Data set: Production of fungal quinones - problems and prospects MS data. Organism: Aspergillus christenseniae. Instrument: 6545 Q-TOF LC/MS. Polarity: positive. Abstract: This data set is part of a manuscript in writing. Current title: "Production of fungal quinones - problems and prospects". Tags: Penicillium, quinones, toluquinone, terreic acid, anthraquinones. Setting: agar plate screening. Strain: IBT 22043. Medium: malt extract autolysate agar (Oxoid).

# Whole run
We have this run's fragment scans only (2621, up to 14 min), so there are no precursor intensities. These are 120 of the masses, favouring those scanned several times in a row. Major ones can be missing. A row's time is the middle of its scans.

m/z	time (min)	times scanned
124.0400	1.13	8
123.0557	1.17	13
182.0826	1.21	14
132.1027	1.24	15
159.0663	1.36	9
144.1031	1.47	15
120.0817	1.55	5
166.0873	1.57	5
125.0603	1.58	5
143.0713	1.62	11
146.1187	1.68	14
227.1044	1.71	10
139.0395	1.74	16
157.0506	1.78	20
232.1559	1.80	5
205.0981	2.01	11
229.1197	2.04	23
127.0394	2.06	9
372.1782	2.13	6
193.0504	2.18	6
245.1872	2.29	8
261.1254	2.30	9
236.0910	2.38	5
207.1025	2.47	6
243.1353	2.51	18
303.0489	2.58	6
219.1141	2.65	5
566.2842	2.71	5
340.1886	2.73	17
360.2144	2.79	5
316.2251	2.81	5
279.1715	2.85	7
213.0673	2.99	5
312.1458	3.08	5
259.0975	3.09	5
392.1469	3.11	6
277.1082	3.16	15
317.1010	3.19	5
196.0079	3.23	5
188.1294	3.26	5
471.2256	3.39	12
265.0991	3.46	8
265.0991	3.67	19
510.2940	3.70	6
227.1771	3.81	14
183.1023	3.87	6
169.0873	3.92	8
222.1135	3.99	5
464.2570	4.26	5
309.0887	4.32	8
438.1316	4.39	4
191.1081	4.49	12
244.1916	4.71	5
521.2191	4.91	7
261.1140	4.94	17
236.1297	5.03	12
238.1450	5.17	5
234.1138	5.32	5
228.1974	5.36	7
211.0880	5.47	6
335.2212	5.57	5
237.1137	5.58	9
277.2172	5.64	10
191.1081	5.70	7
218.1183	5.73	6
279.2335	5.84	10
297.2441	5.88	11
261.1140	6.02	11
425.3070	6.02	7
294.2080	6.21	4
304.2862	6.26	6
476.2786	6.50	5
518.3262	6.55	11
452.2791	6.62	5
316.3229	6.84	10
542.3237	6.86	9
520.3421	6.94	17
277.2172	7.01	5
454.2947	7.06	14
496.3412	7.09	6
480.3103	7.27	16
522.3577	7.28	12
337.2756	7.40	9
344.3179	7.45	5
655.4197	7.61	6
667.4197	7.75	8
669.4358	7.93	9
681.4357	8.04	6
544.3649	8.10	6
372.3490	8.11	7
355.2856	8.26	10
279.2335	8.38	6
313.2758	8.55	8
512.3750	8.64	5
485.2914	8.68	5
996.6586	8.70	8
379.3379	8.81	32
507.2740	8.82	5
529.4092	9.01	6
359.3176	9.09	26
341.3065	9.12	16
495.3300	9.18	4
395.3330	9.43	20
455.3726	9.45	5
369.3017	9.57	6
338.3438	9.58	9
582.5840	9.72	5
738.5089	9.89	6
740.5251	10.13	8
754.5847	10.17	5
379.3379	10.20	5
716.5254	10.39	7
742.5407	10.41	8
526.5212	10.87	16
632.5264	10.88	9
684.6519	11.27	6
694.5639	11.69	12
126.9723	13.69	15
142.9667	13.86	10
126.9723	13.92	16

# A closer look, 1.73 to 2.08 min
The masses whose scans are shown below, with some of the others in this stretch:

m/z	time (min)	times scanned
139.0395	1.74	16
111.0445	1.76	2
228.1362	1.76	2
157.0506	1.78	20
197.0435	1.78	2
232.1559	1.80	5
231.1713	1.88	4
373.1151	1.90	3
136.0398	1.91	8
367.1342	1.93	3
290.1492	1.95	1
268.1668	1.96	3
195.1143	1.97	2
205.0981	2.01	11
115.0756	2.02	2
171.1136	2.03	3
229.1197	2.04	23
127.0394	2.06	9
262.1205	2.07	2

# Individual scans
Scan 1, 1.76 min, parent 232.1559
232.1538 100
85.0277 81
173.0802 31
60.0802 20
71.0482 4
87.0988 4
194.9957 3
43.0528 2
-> Ion formula C11H22NO4+; adduct and structure open. Estimated probability 1.00. Class: Fatty Acyls.
Peak assignments:
  m/z 60.0802 C3H10N+
  m/z 71.0482 C4H7O+
  m/z 85.0277 C4H5O2+
  m/z 173.0802 C8H13O4+ (C3H9N lost)
  m/z 232.1538 precursor

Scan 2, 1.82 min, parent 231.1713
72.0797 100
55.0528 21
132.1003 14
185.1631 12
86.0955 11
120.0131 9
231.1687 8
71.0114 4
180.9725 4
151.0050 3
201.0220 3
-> C11H23N2O3+; most likely C11H22N2O3 as [M+H]+. No structure assigned. Estimated probability 0.98. Class: Carboxylic acids and derivatives.
Chance of each structure for C11H22N2O3 [M+H]+:
  Valylleucine, CC(C)CC(NC(=O)C(N)C(C)C)C(=O)O (8%)
  ValylIsoleucine, CCC(C)C(NC(=O)C(N)C(C)C)C(=O)O (5%)
  not listed (87%)
Peak assignments:
  m/z 72.0797 C4H10N+
  m/z 86.0955 C5H12N+
  m/z 132.1003 C6H14NO2+ (C5H9NO lost)
  m/z 185.1631 C10H21N2O+ (CH2O2 lost)
  m/z 231.1687 precursor

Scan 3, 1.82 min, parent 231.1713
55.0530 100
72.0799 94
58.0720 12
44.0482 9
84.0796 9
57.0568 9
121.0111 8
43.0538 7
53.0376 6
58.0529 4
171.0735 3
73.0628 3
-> Tentatively Valylleucine, CC(C)CC(NC(=O)C(N)C(C)C)C(=O)O or a related isomer (C11H22N2O3, [M+H]+). Estimated probability 0.58. Class: Carboxylic acids and derivatives.
Peak assignments:
  m/z 43.0538 C3H7+
  m/z 44.0482 C2H6N+
  m/z 53.0376 C4H5+
  m/z 55.0530 C4H7+
  m/z 72.0799 C4H10N+
  m/z 84.0796 C5H10N+

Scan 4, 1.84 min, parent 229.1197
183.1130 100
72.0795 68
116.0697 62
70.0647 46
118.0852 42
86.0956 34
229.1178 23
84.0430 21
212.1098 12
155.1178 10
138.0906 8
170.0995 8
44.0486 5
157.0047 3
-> C10H17N2O4+; most likely C10H16N2O4 as [M+H]+. No structure assigned. Estimated probability 0.88. Class: Carboxylic acids and derivatives.
Chance of each structure for C10H16N2O4 [M+H]+:
  Pyroglutamylvaline, CC(C)C(NC(=O)C1CCC(=O)N1)C(=O)O (24%)
  Hydroxyprolyl-Proline, O=C(O)C1CCCN1C(=O)C1CC(O)CN1 (3%)
  CC(C)C(N)C(=O)N1C(=O)CCC1C(=O)O (3%)
  not listed (70%)
Peak assignments:
  m/z 44.0486 C2H6N+
  m/z 70.0647 C4H8N+
  m/z 72.0795 C4H10N+
  m/z 84.0430 C4H6NO+
  m/z 86.0956 C5H12N+
  m/z 116.0697 C5H10NO2+
  m/z 118.0852 C5H12NO2+
  m/z 138.0906 C8H12NO+ (C2H5NO3 lost)
  m/z 229.1178 precursor

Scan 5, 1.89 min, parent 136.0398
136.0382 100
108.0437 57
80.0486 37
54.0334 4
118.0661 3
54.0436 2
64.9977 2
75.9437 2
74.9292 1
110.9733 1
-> Ion formula C7H6NO2+; adduct and structure open. Estimated probability 1.00.
Peak assignments:
  m/z 54.0334 C3H4N+ (C4H2O2 lost)
  m/z 80.0486 C5H6N+ (C2O2 lost)
  m/z 108.0437 C6H6NO+ (CO lost)
  m/z 136.0382 precursor

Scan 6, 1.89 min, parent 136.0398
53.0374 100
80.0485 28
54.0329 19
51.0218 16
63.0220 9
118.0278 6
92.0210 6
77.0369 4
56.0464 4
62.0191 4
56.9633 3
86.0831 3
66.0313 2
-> Ion formula C7H6NO2+; adduct and structure open. Estimated probability 0.98.
Peak assignments:
  m/z 51.0218 C4H3+ (C3H3NO2 lost)
  m/z 53.0374 C4H5+ (C3HNO2 lost)
  m/z 54.0329 C3H4N+ (C4H2O2 lost)
  m/z 63.0220 C5H3+ (C2H3NO2 lost)
  m/z 80.0485 C5H6N+ (C2O2 lost)
  m/z 118.0278 C7H4NO+ (H2O lost)

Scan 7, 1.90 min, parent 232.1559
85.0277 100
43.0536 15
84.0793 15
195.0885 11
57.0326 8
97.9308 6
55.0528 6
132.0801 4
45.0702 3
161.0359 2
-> Ion formula C11H22NO4+; adduct and structure open. Estimated probability 1.00. Class: Fatty Acyls.
Peak assignments:
  m/z 43.0536 C3H7+
  m/z 57.0326 C3H5O+
  m/z 84.0793 C5H10N+
  m/z 85.0277 C4H5O2+

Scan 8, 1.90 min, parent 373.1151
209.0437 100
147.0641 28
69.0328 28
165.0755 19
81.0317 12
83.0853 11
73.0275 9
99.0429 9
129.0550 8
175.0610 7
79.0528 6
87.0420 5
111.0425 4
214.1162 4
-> Ion formula probably C16H21O10+. Estimated probability 0.80.
Peak assignments:
  m/z 69.0328 C4H5O+
  m/z 73.0275 C3H5O2+
  m/z 79.0528 C6H7+
  m/z 83.0853 C6H11+
  m/z 99.0429 C5H7O2+
  m/z 111.0425 C6H7O2+
  m/z 147.0641 C6H11O4+
  m/z 165.0755 C6H13O5+
  m/z 209.0437 C10H9O5+

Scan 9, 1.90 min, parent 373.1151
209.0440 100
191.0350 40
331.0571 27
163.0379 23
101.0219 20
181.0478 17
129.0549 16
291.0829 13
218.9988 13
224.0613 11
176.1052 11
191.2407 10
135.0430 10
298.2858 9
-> Ion formula probably C16H21O10+. Estimated probability 0.84.
Peak assignments:
  m/z 101.0219 C4H5O3+
  m/z 135.0430 C8H7O2+
  m/z 163.0379 C9H7O3+
  m/z 181.0478 C9H9O4+
  m/z 209.0440 C10H9O5+
  m/z 291.0829 C15H15O6+

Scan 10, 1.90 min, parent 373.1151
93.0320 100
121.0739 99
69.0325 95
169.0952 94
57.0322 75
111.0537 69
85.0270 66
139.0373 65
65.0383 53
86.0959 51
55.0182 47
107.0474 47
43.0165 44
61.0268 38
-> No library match. Formula: undetermined. By mass alone: 111.0537 C5H7N2O+, 86.0959 C5H12N+, 85.0270 C4H5O2+, 65.0383 C5H5+, 57.0322 C3H5O+, 55.0182 C3H3O+.

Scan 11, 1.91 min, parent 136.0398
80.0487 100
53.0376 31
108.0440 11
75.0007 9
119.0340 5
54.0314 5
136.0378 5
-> Ion formula C7H6NO2+; adduct and structure open. Estimated probability 1.00.
Peak assignments:
  m/z 53.0376 C4H5+ (C3HNO2 lost)
  m/z 80.0487 C5H6N+ (C2O2 lost)
  m/z 108.0440 C6H6NO+ (CO lost)
  m/z 136.0378 precursor

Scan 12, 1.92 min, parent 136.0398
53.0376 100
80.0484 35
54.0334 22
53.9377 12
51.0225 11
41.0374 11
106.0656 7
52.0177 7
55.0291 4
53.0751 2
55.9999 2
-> Ion formula C7H6NO2+; adduct and structure open. Estimated probability 0.98.
Peak assignments:
  m/z 51.0225 C4H3+ (C3H3NO2 lost)
  m/z 52.0177 C3H2N+ (C4H4O2 lost)
  m/z 53.0376 C4H5+ (C3HNO2 lost)
  m/z 54.0334 C3H4N+ (C4H2O2 lost)
  m/z 80.0484 C5H6N+ (C2O2 lost)

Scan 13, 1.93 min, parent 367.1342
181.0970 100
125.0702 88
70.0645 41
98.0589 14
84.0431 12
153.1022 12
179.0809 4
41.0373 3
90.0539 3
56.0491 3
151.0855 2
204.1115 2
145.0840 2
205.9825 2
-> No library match. Formula: undetermined. By mass alone: 125.0702 C6H9N2O+, 84.0431 C4H6NO+, 70.0645 C4H8N+.

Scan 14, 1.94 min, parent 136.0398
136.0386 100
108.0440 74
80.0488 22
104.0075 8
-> Ion formula C7H6NO2+; adduct and structure open. Estimated probability 1.00.
Chance of each structure:
  5-Aminosalicylic acid, Nc1ccc(O)c(C(=O)O)c1 as [M+H-H2O]+ (28%)
  4H-furo[3,2-b]pyrrole-2-carbaldehyde, O=Cc1cc2[nH]ccc2o1 as [M+H]+ (10%)
  2H-furo[2,3-b]pyridin-4-one, O=C1C=CN=C2OCC=C12 as [M+H]+ (4%)
  4H-furo[3,2-b]pyrrole-6-carbaldehyde, O=Cc1c[nH]c2ccoc12 as [M+H]+ (4%)
  4H-furo[3,2-b]pyrrole-5-carbaldehyde, O=Cc1cc2occc2[nH]1 as [M+H]+ (4%)
  not listed (50%)
Peak assignments:
  m/z 80.0488 C5H6N+ (C2O2 lost)
  m/z 108.0440 C6H6NO+ (CO lost)
  m/z 136.0386 precursor

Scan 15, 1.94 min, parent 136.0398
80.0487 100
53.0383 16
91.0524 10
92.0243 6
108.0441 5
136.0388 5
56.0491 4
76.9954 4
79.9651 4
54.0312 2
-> Ion formula C7H6NO2+; adduct and structure open. Estimated probability 1.00.
Peak assignments:
  m/z 53.0383 C4H5+ (C3HNO2 lost)
  m/z 80.0487 C5H6N+ (C2O2 lost)
  m/z 108.0441 C6H6NO+ (CO lost)
  m/z 136.0388 precursor

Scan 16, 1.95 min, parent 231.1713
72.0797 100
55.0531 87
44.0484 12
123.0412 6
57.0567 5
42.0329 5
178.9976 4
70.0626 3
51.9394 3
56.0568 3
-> Tentatively Valylleucine, CC(C)CC(NC(=O)C(N)C(C)C)C(=O)O or a related isomer (C11H22N2O3, [M+H]+). Estimated probability 0.59. Class: Carboxylic acids and derivatives.
Peak assignments:
  m/z 42.0329 C2H4N+
  m/z 44.0484 C2H6N+
  m/z 55.0531 C4H7+
  m/z 72.0797 C4H10N+

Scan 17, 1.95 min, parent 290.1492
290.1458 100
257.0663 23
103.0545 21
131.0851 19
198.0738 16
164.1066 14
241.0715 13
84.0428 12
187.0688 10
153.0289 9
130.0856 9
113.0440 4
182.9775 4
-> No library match. Formula: undetermined. By mass alone: 164.1066 C10H14NO+, 131.0851 C10H11+, 130.0856 C6H12NO2+.

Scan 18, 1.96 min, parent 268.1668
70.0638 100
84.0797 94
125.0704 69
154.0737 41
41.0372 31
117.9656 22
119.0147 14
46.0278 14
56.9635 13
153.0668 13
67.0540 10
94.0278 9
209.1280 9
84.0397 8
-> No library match. Candidate ion formulas, none certain: C13H22N3O3+ 0.38. By mass alone: 125.0704 C6H9N2O+, 84.0797 C5H10N+, 70.0638 C4H8N+, 67.0540 C5H7+.

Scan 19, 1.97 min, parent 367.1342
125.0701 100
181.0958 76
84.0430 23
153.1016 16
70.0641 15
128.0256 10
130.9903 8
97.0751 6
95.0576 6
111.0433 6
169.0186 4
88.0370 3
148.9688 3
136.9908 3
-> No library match. Formula: undetermined. By mass alone: 153.1016 C8H13N2O+, 97.0751 C5H9N2+, 84.0430 C4H6NO+, 70.0641 C4H8N+.

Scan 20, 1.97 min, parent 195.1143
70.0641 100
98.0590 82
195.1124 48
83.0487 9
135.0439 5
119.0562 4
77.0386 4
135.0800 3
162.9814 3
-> Ion formula C10H15N2O2+; adduct and structure open. Estimated probability 1.00.
Peak assignments:
  m/z 70.0641 C4H8N+
  m/z 83.0487 C5H7O+
  m/z 98.0590 C5H8NO+ (C5H7NO lost)
  m/z 135.0439 C8H7O2+ (C2H8N2 lost)
  m/z 195.1124 precursor

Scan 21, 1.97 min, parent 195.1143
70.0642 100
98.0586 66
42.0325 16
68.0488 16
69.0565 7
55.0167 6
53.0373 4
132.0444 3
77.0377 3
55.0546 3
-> Ion formula C10H15N2O2+; adduct and structure open. Estimated probability 1.00.
Peak assignments:
  m/z 55.0167 C3H3O+
  m/z 68.0488 C4H6N+
  m/z 70.0642 C4H8N+
  m/z 98.0586 C5H8NO+ (C5H7NO lost)

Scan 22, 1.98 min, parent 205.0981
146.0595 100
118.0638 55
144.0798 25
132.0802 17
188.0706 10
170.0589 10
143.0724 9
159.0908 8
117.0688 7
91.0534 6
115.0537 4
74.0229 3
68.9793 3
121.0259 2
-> Putatively Tryptophan (C11H12N2O2, [M+H]+): NC(Cc1c[nH]c2ccccc12)C(=O)O. Class: Indoles and derivatives.
Peak assignments:
  m/z 74.0229 C2H4NO2+
  m/z 91.0534 C7H7+
  m/z 115.0537 C9H7+ (C2H6N2O2 lost)
  m/z 117.0688 C9H9+ (C2H4N2O2 lost)
  m/z 118.0638 C8H8N+ from *c1c[nH]c2ccccc12
  m/z 132.0802 C9H10N+ from *Cc1c[nH]c2ccccc12
  m/z 144.0798 C10H10N+ (CH3NO2 lost)
  m/z 146.0595 C9H8NO+ (C2H5NO lost)
  m/z 159.0908 C10H11N2+ tryptophan immonium
  m/z 170.0589 C11H8NO+ (H2O + NH3 lost)

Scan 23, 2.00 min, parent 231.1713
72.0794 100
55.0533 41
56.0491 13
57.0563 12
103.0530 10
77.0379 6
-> Tentatively Valylleucine, CC(C)CC(NC(=O)C(N)C(C)C)C(=O)O or a related isomer (C11H22N2O3, [M+H]+). Estimated probability 0.59. Class: Carboxylic acids and derivatives.
Peak assignments:
  m/z 55.0533 C4H7+
  m/z 56.0491 C3H6N+
  m/z 72.0794 C4H10N+
  m/z 77.0379 C6H5+
  m/z 103.0530 C8H7+

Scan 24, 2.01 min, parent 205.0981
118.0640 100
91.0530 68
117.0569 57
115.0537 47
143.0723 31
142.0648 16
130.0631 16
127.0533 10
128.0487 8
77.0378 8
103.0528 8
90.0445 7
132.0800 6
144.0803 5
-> Tryptophan, C11H12N2O2, [M+H]+, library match (level 2). SMILES NC(Cc1c[nH]c2ccccc12)C(=O)O. Compound class: Indoles and derivatives.
Peak assignments:
  m/z 77.0378 C6H5+ phenyl
  m/z 91.0530 C7H7+
  m/z 103.0528 C8H7+
  m/z 115.0537 C9H7+ (C2H6N2O2 lost)
  m/z 117.0569 C8H7N+•
  m/z 118.0640 C8H8N+ from *c1c[nH]c2ccccc12
  m/z 127.0533 C10H7+ (CH6N2O2 lost)
  m/z 128.0487 C9H6N+ (C2H7NO2 lost)
  m/z 132.0800 C9H10N+ from *Cc1c[nH]c2ccccc12
  m/z 142.0648 C10H8N+ (CH5NO2 lost)
  m/z 143.0723 C10H9N+•
  m/z 144.0803 C10H10N+ (CH3NO2 lost)

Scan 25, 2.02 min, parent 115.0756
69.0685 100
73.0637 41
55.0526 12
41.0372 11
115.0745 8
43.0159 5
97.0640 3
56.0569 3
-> C6H11O2+; most likely C6H10O2 as [M+H]+. No structure assigned. Estimated probability 0.93. Class: Lactones.
Chance of each structure for C6H10O2 [M+H]+:
  Caprolactone, O=C1CCCCCO1 (38%)
  5-Hexanolide, CC1CCCC(=O)O1 (7%)
  Gamma-Caprolactone, CCC1CCC(=O)O1 (5%)
  not listed (50%)
Peak assignments:
  m/z 69.0685 C5H9+ (CH2O2 lost)
  m/z 73.0637 C4H9O+ (C2H2O lost)
  m/z 115.0745 precursor

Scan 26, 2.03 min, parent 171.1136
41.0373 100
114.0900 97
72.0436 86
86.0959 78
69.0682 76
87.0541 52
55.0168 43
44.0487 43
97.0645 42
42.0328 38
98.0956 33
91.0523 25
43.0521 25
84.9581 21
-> C8H15N2O2+; most likely C8H14N2O2 as [M+H]+. No structure assigned. Estimated probability 0.97. Class: Carboxylic acids and derivatives.
Chance of each structure for C8H14N2O2 [M+H]+:
  3-(2-methylpropyl)piperazine-2,5-dione, CC(C)CC1NC(=O)CNC1=O (23%)
  not listed (77%)
Peak assignments:
  m/z 41.0373 C3H5+
  m/z 42.0328 C2H4N+
  m/z 44.0487 C2H6N+
  m/z 55.0168 C3H3O+
  m/z 72.0436 C3H6NO+ (C5H9NO lost)
  m/z 86.0959 C5H12N+ (C3H3NO2 lost)
  m/z 87.0541 C3H7N2O+ (C5H8O lost)
  m/z 97.0645 C6H9O+ (C2H6N2O lost)
  m/z 98.0956 C6H12N+ (C2H3NO2 lost)
  m/z 114.0900 C6H12NO+ (C2H3NO lost)

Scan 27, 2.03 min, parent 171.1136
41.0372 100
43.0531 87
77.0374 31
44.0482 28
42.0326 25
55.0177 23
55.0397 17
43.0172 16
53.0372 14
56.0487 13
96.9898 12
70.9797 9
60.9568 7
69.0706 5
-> Ion formula probably C8H15N2O2+. Estimated probability 0.74.
Peak assignments:
  m/z 42.0326 C2H4N+
  m/z 43.0172 C2H3O+
  m/z 43.0531 C3H7+
  m/z 44.0482 C2H6N+
  m/z 53.0372 C4H5+
  m/z 55.0177 C3H3O+
  m/z 56.0487 C3H6N+
  m/z 77.0374 C6H5+

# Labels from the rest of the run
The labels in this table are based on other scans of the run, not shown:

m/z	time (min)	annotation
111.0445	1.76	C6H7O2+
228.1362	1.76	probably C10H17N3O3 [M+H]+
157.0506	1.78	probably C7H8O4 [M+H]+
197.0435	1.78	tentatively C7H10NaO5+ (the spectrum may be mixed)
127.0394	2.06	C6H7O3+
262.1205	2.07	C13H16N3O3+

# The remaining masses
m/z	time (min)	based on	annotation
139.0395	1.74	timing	probably [M+H-H2O]+ of the molecule that gives 157.0506 (C7H8O4)
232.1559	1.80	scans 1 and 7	C11H22NO4+
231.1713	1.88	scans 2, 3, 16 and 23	tentatively Valylleucine or an isomer, C11H22N2O3 [M+H]+
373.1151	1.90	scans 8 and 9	tentatively C16H21O10+
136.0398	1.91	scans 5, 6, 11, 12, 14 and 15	C7H6NO2+
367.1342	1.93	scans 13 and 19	unlabelled
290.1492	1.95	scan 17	unlabelled
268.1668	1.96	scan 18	unlabelled
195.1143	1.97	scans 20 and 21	C10H15N2O2+
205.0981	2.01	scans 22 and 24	putatively Tryptophan, C11H12N2O2 [M+H]+
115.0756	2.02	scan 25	probably C6H10O2 [M+H]+
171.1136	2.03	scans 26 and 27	probably C8H14N2O2 [M+H]+
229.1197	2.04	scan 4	probably C10H16N2O4 [M+H]+

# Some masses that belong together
- At 1.78 min, 2 masses probably come from one molecule, C7H8O4: 157.0506 [M+H]+ and 139.0395 [M+H-H2O]+.